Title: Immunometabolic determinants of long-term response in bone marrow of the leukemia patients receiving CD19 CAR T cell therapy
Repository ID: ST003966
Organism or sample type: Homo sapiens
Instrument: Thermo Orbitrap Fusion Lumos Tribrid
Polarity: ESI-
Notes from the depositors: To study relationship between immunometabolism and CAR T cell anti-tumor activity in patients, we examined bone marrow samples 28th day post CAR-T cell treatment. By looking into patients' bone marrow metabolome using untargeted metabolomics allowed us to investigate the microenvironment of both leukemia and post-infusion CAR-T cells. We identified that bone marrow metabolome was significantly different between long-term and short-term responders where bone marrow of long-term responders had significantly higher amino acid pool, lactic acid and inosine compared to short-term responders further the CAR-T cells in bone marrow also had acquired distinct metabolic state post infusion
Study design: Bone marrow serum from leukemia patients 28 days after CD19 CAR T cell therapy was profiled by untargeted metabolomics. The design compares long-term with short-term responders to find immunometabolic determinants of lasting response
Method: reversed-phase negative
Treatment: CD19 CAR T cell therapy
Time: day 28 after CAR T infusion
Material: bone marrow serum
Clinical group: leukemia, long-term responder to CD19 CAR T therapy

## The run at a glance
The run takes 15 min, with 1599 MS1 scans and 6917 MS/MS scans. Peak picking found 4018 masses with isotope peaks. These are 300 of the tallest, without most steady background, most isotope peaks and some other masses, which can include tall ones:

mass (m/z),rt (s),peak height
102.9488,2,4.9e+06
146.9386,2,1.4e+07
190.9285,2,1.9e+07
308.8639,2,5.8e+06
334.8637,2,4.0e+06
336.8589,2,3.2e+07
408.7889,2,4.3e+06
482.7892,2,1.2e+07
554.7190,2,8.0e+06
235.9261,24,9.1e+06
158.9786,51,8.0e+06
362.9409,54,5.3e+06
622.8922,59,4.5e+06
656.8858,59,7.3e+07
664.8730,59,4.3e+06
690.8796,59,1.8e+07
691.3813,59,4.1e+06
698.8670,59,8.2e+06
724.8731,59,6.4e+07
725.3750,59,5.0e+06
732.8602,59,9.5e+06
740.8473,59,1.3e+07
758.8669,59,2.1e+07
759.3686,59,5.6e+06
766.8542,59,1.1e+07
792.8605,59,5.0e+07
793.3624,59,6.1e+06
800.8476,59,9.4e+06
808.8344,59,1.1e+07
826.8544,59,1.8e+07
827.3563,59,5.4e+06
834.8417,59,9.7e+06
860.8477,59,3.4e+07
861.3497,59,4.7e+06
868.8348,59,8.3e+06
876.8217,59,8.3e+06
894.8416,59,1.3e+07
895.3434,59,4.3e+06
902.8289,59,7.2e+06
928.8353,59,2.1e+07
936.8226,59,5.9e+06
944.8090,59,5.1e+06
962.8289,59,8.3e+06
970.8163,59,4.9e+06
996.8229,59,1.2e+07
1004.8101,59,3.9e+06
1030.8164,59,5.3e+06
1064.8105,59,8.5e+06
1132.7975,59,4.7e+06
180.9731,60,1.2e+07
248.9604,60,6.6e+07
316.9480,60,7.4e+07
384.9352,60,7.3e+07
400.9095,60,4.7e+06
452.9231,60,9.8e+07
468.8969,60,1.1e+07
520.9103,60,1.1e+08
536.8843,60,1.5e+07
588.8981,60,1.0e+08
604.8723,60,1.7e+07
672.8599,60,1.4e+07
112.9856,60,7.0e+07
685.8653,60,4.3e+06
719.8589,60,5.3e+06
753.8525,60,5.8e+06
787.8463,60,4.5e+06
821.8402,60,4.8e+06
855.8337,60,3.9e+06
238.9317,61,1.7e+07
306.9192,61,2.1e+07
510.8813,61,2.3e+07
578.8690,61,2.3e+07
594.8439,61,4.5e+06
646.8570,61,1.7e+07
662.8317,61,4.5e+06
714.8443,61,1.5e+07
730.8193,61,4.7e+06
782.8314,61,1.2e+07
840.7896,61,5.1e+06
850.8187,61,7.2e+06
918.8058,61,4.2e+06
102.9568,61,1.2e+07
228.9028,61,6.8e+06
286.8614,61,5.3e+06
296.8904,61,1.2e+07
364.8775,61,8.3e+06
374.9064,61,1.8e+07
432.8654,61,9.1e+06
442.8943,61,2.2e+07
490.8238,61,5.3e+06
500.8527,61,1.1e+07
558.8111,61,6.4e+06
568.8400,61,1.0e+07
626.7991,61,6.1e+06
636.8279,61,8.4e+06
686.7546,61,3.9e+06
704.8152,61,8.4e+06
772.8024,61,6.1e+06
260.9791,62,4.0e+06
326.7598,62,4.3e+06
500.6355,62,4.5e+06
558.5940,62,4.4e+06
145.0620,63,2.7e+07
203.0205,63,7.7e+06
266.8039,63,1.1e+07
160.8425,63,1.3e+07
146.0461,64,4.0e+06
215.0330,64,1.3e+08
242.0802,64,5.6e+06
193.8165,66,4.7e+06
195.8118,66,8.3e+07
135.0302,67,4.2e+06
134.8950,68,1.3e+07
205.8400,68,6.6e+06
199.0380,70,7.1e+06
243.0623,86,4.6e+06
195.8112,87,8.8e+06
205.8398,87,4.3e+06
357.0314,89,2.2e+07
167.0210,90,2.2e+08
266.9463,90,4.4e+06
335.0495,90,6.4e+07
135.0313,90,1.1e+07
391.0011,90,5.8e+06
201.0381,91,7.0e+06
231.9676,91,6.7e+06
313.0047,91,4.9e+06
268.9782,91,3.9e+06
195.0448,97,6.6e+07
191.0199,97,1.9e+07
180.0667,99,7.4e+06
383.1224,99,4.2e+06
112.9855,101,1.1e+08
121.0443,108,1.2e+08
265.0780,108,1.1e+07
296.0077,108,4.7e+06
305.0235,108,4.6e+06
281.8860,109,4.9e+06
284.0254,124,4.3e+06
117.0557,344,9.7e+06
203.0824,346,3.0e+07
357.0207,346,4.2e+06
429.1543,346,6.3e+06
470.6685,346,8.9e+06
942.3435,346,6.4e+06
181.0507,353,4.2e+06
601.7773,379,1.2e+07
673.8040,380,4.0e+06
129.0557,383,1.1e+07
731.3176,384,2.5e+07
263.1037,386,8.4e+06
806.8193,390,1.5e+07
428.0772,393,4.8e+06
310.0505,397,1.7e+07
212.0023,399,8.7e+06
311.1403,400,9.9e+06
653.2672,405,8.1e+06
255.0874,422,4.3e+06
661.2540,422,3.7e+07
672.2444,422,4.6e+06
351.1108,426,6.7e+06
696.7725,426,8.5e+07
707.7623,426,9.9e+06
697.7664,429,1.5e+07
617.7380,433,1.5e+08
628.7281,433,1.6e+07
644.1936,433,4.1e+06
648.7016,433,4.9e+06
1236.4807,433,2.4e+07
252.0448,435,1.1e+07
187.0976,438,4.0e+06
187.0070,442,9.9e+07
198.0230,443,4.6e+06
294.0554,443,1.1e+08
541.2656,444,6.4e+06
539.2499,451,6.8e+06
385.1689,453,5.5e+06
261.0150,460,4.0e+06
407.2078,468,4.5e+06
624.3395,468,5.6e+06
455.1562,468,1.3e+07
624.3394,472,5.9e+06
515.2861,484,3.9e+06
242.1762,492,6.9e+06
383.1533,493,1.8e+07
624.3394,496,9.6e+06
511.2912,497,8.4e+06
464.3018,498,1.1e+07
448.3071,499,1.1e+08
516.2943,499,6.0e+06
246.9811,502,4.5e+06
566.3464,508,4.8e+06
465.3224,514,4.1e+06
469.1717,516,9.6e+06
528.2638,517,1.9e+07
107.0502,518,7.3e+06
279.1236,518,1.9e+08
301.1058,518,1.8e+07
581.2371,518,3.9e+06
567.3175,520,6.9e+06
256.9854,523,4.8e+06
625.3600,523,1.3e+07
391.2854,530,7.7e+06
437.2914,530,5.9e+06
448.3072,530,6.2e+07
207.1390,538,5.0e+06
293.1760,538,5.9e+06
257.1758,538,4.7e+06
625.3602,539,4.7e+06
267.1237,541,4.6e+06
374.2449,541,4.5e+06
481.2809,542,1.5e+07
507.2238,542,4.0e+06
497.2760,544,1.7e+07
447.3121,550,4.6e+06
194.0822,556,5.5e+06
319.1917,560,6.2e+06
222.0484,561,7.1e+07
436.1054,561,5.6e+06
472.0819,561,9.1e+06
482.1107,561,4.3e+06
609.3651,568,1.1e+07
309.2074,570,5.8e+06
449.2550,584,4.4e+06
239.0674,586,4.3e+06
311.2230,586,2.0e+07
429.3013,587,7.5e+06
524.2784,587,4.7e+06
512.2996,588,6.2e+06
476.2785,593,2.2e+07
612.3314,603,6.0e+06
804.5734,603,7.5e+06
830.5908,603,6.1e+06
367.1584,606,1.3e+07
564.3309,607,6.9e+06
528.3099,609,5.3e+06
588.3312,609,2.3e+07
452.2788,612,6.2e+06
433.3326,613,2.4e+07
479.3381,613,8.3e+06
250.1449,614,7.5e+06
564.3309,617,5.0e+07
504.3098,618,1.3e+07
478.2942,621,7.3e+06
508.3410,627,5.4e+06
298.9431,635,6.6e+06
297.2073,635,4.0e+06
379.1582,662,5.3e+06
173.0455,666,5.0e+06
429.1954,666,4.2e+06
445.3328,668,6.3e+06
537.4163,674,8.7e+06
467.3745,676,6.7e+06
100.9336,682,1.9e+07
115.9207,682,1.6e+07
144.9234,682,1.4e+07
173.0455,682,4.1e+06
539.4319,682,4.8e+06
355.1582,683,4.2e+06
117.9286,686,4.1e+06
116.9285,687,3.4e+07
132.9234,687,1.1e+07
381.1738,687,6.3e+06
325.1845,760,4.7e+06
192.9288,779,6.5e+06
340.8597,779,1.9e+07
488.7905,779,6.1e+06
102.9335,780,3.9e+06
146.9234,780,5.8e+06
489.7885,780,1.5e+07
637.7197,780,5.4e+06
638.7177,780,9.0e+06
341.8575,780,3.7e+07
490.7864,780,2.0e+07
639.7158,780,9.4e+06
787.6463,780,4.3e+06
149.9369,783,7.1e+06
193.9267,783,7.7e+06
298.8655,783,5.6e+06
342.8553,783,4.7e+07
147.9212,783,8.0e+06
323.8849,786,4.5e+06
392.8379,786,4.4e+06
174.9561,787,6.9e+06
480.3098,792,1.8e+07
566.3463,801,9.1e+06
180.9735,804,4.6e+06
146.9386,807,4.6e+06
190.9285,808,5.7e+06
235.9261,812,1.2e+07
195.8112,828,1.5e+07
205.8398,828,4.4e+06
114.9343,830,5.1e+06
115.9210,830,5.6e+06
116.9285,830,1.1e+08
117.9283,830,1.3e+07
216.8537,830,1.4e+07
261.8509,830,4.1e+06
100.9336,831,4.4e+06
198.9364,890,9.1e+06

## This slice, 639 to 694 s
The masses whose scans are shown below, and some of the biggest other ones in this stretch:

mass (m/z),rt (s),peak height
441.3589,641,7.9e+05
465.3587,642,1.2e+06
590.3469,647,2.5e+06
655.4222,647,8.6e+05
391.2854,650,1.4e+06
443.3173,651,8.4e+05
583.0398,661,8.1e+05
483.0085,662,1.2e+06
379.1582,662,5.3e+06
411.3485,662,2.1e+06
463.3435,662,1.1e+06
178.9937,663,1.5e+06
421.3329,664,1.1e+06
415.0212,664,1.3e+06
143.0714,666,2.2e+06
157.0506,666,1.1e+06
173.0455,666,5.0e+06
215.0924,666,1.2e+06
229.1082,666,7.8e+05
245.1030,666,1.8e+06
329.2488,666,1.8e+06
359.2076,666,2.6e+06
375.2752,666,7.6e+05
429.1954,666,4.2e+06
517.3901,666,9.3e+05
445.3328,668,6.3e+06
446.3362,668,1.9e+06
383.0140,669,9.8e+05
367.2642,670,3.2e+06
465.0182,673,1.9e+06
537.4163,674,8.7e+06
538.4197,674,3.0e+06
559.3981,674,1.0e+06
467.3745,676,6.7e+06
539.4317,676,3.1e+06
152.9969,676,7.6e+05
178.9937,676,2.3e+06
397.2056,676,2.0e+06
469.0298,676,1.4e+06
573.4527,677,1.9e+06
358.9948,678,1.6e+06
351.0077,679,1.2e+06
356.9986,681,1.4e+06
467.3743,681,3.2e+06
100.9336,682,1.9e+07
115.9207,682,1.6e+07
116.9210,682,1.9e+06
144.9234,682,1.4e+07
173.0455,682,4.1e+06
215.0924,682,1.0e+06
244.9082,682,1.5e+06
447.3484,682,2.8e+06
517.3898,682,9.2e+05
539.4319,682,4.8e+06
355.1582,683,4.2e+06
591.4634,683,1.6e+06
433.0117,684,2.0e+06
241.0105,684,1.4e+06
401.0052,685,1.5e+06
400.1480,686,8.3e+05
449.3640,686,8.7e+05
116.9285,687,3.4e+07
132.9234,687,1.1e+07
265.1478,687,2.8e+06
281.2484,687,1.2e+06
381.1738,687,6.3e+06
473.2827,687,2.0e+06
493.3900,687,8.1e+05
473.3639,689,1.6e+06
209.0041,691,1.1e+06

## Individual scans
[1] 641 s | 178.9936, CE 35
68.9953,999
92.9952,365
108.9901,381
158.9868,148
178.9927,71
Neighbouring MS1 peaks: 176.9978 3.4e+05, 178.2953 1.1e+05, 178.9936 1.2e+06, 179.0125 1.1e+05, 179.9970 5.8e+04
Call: The ion is C4HF6O-.
Peak assignments: 68.9953: CF3- (loss of C3HF3O) | 92.9952: C3F3- (loss of CHF3O) | 108.9901: C3F3O- (loss of CHF3) | 158.9868: C4F5O- (loss of HF) | 178.9927: precursor

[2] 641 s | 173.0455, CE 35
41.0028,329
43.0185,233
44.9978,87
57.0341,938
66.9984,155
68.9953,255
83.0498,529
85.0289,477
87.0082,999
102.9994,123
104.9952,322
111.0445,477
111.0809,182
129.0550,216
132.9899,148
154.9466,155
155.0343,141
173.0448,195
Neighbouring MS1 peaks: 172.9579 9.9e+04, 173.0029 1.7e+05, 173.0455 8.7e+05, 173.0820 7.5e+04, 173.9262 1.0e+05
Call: C7H9O5-; most likely C7H10O5 as [M-H]-. No structure assigned.
Peak assignments: 41.0028: C2HO- (loss of C5H8O4) | 43.0185: C2H3O- (loss of C5H6O4) | 44.9978: CHO2- (loss of C6H8O3) | 57.0341: C3H5O- (loss of C4H4O4) | 83.0498: C5H7O- (loss of C2H2O4) | 85.0289: C4H5O2- (loss of C3H4O3) | 87.0082: C3H3O3- (loss of C4H6O2) | 111.0445: C6H7O2- (loss of CH2O3) | 129.0550: C6H9O3- (loss of CO2) | 155.0343: C7H7O4- (loss of H2O) | 173.0448: precursor
Candidates for C7H10O5 [M-H]-, with the chance of each: 2-hydroxy-2-methyl-4-methylidenepentanedioic acid, C=C(CC(C)(O)C(=O)O)C(=O)O 21% | 4-hydroxy-2,4-dimethyl-5-oxooxolane-2-carboxylic acid, CC1(O)CC(C)(C(=O)O)OC1=O 6% | 5-hydroxy-5-methylhex-2-enedioic acid, CC(O)(CC=CC(=O)O)C(=O)O 4% | other 69%

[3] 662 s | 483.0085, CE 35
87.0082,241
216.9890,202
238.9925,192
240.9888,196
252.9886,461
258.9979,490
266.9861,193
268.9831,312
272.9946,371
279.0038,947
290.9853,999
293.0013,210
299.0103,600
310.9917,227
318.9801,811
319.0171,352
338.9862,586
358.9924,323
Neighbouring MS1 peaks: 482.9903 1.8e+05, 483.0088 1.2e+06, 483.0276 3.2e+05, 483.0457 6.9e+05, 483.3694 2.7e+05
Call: No formula scored well. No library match. The spectrum may be mixed.

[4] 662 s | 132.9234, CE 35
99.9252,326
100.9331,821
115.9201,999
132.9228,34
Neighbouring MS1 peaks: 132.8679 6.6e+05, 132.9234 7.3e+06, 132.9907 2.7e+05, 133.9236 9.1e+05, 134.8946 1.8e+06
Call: Reads as inorganic or metal-containing ion.

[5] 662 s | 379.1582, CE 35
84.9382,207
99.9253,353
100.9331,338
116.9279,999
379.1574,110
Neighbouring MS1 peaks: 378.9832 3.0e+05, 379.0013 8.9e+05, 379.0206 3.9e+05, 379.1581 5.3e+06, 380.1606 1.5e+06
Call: Reads as metal adduct ion.

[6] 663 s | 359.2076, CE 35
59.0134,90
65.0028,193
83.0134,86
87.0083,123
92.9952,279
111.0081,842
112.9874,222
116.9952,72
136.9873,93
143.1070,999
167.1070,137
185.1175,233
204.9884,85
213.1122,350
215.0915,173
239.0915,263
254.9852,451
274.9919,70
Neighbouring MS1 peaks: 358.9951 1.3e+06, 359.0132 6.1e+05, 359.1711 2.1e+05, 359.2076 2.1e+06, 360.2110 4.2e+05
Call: [M-H]- of C18H32O7; a weak lead is CCCCCCOC(=O)CC(O)(CC(=O)OCCCCCC)C(=O)O or something close to it. Class: Carboxylic acids and derivatives. The spectrum may be mixed.
Peak assignments: 59.0134: C2H3O2- | 65.0028: C4HO- | 83.0134: C4H3O2- | 87.0083: C3H3O3- | 111.0081: C5H3O3- | 112.9874: C4HO4- | 143.1070: C8H15O2- | 167.1070: C10H15O2- (loss of C8H16O5) | 185.1175: C10H17O3- (loss of C8H14O4) | 213.1122: C11H17O4- (loss of C7H14O3) | 215.0915: C10H15O5- (loss of C8H16O2)
Candidates for C18H32O7 [M-H]-, with the chance of each: CCCCCCOC(=O)CC(O)(CC(=O)OCCCCCC)C(=O)O 36% | 5-hexoxy-3-hexoxycarbonyl-3-hydroxy-5-oxopentanoic acid, CCCCCCOC(=O)CC(O)(CC(=O)O)C(=O)OCCCCCC 6% | other 58%

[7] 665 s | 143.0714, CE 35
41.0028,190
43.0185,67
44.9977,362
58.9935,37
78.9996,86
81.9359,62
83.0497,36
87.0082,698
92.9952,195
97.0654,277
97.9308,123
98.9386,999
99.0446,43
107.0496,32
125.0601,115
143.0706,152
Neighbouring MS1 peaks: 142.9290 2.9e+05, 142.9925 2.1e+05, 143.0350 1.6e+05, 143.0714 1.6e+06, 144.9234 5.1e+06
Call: The ion is C7H11O3-.
Peak assignments: 41.0028: C2HO- (loss of C5H10O2) | 43.0185: C2H3O- (loss of C5H8O2) | 44.9977: CHO2- (loss of C6H10O) | 87.0082: C3H3O3- (loss of C4H8) | 97.0654: C6H9O- (loss of CH2O2) | 99.0446: C5H7O2- (loss of C2H4O) | 125.0601: C7H9O2- (loss of H2O) | 143.0706: precursor

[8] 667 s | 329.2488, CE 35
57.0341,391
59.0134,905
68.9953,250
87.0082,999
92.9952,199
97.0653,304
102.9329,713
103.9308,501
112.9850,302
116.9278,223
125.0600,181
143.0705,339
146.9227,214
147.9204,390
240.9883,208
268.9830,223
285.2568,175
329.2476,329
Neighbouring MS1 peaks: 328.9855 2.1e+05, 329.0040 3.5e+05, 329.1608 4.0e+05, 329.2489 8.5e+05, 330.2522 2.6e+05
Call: Tentative composition C22H33O2-. Some main peaks are unassigned, so the spectrum may be mixed. The spectrum may be mixed.

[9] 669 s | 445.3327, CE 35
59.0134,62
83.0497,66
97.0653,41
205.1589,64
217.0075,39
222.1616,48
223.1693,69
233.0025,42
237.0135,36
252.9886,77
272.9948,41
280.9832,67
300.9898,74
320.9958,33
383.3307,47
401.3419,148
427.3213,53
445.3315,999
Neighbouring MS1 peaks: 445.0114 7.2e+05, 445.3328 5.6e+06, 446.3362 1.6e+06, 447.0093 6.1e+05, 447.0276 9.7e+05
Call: Tentative composition C28H45O4-. A better scan would help confirm this.

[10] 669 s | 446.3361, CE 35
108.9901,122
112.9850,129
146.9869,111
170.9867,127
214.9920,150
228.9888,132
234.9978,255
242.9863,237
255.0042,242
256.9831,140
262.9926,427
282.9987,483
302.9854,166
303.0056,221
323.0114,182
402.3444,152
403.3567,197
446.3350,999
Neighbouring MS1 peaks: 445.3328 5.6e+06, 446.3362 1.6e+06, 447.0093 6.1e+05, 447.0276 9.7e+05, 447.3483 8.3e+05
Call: Tentative composition C28H45O4-. The selected precursor is its M+1 isotope peak. The spectrum may be mixed.

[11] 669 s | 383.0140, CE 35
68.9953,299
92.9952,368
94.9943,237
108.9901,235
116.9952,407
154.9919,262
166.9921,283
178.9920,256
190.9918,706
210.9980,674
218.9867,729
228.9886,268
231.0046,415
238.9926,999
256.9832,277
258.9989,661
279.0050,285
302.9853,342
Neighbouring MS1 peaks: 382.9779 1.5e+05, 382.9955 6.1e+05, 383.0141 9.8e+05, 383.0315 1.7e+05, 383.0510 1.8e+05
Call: No formula scored well. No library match. The spectrum may be mixed.

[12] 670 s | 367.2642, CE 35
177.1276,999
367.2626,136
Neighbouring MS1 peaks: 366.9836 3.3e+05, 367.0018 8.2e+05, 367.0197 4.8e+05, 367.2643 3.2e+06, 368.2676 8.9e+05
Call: [M-H]- of C25H36O2; best candidate, uncertain: 2,2'-Methylenebis(6-tert-butyl-4-ethylphenol), CCc1cc(Cc2cc(CC)cc(C(C)(C)C)c2O)c(O)c(C(C)(C)C)c1. Class: Benzene and substituted derivatives.
Peak assignments: 177.1276: C12H17O- (loss of C13H18O) | 367.2626: precursor
Candidates for C25H36O2 [M-H]-, with the chance of each: 2,2'-Methylenebis(6-tert-butyl-4-ethylphenol), CCc1cc(Cc2cc(CC)cc(C(C)(C)C)c2O)c(O)c(C(C)(C)C)c1 53% | CCc1cc(C(C)(C)C)cc(Cc2cc(C(C)(C)C)cc(CC)c2O)c1O 10% | CCc1ccc(O)c(Cc2c(O)ccc(CC)c2C(C)(C)C)c1C(C)(C)C 6% | CCc1cc(O)c(Cc2c(O)cc(CC)cc2C(C)(C)C)c(C(C)(C)C)c1 5% | CCc1cc(Cc2cc(CC)cc(C(C)CC)c2O)c(O)c(C(C)CC)c1 3% | other 23%

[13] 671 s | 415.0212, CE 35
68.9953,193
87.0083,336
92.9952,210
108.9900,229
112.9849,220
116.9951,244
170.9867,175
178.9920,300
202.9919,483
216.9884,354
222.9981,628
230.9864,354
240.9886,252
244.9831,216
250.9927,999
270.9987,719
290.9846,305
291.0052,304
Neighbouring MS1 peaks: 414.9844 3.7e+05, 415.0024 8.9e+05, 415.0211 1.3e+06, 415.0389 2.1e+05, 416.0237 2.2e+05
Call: No formula scored well. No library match. The spectrum may be mixed.

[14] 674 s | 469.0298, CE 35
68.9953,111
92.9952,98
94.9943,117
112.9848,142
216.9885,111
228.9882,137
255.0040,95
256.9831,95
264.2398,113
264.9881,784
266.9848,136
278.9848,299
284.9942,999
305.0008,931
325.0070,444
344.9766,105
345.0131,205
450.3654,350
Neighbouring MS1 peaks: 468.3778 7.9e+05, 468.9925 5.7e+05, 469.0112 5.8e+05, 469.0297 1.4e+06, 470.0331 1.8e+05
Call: Reads as metal adduct ion. The spectrum may be mixed.

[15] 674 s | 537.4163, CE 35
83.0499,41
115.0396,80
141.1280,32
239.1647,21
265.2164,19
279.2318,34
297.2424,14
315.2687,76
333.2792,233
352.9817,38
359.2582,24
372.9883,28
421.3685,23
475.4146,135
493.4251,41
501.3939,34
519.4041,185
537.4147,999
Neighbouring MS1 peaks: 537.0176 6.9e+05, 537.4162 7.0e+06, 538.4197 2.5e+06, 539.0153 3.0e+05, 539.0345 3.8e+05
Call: C32H57O6-; most likely C32H58O6 as [M-H]-. No structure assigned. Class: Fatty Acyls.
Peak assignments: 83.0499: C5H7O- | 115.0396: C5H7O3- | 141.1280: C9H17O- | 239.1647: C14H23O3- | 265.2164: C17H29O2- | 279.2318: C18H31O2- | 297.2424: C18H33O3- | 475.4146: C31H55O3- (loss of CH2O3) | 493.4251: C31H57O4- (loss of CO2) | 519.4041: C32H55O5- (loss of H2O) | 537.4147: precursor

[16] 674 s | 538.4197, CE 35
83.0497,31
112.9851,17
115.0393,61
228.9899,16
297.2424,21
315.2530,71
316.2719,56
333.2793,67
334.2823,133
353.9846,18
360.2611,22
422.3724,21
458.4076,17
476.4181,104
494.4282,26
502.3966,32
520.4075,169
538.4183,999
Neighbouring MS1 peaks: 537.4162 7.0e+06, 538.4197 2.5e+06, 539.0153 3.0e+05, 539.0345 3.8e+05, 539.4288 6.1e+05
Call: The ion is C32H57O6-. The selected precursor is its M+1 isotope peak.

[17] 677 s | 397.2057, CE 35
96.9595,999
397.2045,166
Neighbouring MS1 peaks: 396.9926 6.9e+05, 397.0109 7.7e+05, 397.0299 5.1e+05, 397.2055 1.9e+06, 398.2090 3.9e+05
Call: Formula candidates: C21H33O5S-, score 0.18. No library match. The spectrum may be mixed.

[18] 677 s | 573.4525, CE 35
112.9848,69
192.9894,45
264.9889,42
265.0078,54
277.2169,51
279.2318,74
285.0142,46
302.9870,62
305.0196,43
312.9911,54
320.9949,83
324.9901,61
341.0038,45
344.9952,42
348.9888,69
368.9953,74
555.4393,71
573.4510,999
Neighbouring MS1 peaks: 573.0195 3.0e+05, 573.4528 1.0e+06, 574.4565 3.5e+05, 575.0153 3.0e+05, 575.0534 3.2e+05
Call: Tentative composition C36H61O5-. A better scan would help confirm this.

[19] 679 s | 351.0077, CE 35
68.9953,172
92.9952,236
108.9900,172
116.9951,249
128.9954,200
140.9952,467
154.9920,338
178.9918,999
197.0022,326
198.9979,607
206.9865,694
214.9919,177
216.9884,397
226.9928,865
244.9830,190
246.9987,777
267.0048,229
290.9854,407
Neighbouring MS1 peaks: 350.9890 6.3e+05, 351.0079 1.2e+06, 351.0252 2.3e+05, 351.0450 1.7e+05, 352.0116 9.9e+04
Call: Mass differences fit C2H4O2 to 290.9854. No formula scored well. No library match.

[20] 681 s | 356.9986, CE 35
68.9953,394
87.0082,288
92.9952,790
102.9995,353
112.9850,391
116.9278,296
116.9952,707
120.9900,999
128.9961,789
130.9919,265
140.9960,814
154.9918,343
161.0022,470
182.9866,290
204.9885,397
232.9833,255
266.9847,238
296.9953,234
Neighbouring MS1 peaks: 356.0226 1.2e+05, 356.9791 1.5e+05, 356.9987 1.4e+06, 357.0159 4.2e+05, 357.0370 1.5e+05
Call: Reads as metal adduct ion.

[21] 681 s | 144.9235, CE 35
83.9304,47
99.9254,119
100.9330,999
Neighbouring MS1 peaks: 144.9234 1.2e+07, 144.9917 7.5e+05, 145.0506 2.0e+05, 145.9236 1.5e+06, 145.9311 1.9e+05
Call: Reads as inorganic or metal-containing ion.

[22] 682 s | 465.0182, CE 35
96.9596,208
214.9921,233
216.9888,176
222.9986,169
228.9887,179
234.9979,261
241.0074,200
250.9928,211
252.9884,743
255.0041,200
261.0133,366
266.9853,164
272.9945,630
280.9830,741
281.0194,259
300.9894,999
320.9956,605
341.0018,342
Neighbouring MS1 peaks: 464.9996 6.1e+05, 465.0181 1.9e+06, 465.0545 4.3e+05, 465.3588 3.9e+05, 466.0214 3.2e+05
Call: Formula candidates: C17H13N4O8S2-, score 0.35. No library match. The spectrum may be mixed.

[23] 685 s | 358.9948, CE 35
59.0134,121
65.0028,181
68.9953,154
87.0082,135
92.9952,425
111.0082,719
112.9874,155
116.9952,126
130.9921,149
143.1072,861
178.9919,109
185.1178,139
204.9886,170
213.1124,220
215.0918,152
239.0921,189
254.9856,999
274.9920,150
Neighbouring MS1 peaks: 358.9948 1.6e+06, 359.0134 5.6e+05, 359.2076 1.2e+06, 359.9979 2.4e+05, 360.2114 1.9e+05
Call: Reads as metal adduct ion. A better scan would help confirm this. The spectrum may be mixed.

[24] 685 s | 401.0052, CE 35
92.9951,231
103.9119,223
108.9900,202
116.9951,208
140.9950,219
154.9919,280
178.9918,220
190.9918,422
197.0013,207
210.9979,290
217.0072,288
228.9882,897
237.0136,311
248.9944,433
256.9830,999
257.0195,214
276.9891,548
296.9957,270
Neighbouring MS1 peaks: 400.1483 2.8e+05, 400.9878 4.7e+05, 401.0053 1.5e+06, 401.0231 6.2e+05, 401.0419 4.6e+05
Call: No formula scored well. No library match. The spectrum may be mixed.

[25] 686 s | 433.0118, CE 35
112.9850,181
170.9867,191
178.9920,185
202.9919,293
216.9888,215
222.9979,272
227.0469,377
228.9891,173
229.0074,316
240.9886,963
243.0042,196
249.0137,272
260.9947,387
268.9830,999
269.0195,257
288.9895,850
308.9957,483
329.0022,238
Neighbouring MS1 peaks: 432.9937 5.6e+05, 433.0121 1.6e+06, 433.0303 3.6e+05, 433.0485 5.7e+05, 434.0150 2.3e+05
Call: Reads as metal adduct ion.

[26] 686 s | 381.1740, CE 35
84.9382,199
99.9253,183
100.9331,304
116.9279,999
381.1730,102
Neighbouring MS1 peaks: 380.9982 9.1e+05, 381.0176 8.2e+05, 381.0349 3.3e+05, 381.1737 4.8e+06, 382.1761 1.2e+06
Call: Likely chromium adduct ion: CrC18H33O5-.

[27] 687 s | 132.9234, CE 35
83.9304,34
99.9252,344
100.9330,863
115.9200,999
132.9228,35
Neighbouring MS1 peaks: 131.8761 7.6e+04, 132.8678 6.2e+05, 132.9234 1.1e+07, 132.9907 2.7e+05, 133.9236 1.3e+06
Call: Reads as inorganic or metal-containing ion.

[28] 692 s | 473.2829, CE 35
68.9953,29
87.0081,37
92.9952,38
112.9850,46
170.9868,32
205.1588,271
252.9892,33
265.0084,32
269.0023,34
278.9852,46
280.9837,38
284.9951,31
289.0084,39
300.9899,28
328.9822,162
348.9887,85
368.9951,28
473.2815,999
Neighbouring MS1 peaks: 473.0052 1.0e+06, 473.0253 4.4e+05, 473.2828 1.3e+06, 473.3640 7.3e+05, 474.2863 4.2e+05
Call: Tentative composition C28H42O4P-. This spectrum alone may not be enough to confirm it. The spectrum may be mixed.

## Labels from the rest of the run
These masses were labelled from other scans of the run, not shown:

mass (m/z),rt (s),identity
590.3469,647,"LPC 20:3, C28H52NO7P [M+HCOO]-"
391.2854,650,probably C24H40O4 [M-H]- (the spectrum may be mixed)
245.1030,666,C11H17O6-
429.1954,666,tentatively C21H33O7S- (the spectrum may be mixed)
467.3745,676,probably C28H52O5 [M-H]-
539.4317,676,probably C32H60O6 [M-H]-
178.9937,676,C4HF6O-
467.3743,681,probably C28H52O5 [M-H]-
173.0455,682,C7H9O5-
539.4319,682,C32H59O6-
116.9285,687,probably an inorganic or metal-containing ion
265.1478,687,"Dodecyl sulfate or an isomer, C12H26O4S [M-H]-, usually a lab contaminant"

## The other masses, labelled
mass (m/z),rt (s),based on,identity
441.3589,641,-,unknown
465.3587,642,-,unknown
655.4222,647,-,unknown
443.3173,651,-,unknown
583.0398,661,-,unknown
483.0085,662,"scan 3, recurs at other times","unknown (perhaps background, or a peak's tail)"
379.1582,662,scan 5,probably a metal adduct ion
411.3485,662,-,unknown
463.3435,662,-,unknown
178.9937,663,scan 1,C4HF6O-
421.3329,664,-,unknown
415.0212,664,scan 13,unknown
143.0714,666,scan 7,C7H11O3-
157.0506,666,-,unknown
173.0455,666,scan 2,probably C7H10O5 [M-H]-
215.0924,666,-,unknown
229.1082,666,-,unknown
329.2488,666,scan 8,tentatively C22H33O2- (the spectrum may be mixed)
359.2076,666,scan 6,"tentatively CCCCCCOC(=O)CC(O)(CC(=O)OCCCCCC)C(=O)O or an isomer, C18H32O7 [M-H]- (the spectrum may be mixed)"
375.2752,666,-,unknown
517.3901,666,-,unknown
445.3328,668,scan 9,tentatively C28H45O4-
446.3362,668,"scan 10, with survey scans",probably an isotope peak of 445.3328
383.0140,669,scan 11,unknown
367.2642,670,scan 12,"tentatively 2,2'-Methylenebis(6-tert-butyl-4-ethylphenol), C25H36O2 [M-H]-, usually a lab contaminant"
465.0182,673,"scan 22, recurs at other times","unknown (perhaps background, or a peak's tail)"
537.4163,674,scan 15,probably C32H58O6 [M-H]-
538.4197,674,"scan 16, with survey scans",probably an isotope peak of 537.4163
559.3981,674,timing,probably [M+Na-2H]- of the molecule that gives 537.4163 (C32H58O6)
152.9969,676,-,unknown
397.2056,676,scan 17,unknown
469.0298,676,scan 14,probably a metal adduct ion
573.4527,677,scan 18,tentatively C36H61O5-
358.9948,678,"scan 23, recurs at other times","probably a metal adduct ion (perhaps background, or a peak's tail)"
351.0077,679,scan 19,unknown
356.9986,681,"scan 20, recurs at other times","probably a metal adduct ion (perhaps background, or a peak's tail)"
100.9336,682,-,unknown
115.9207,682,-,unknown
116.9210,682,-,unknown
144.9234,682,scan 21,probably an inorganic or metal-containing ion
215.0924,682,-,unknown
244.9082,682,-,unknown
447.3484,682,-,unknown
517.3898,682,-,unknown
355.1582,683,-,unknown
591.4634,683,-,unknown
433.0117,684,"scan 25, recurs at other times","probably a metal adduct ion (perhaps background, or a peak's tail)"
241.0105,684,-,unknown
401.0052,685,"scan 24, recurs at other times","unknown (perhaps background, or a peak's tail)"
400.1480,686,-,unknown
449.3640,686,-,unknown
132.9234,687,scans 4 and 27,probably an inorganic or metal-containing ion
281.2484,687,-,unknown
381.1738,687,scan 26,probably a chromium adduct ion
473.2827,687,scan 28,tentatively C28H42O4P- (the spectrum may be mixed)
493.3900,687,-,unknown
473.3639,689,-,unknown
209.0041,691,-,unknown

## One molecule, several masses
- At 674 s, 2 masses probably come from one molecule, C32H58O6: 537.4163 [M-H]- and 559.3981 [M+Na-2H]-.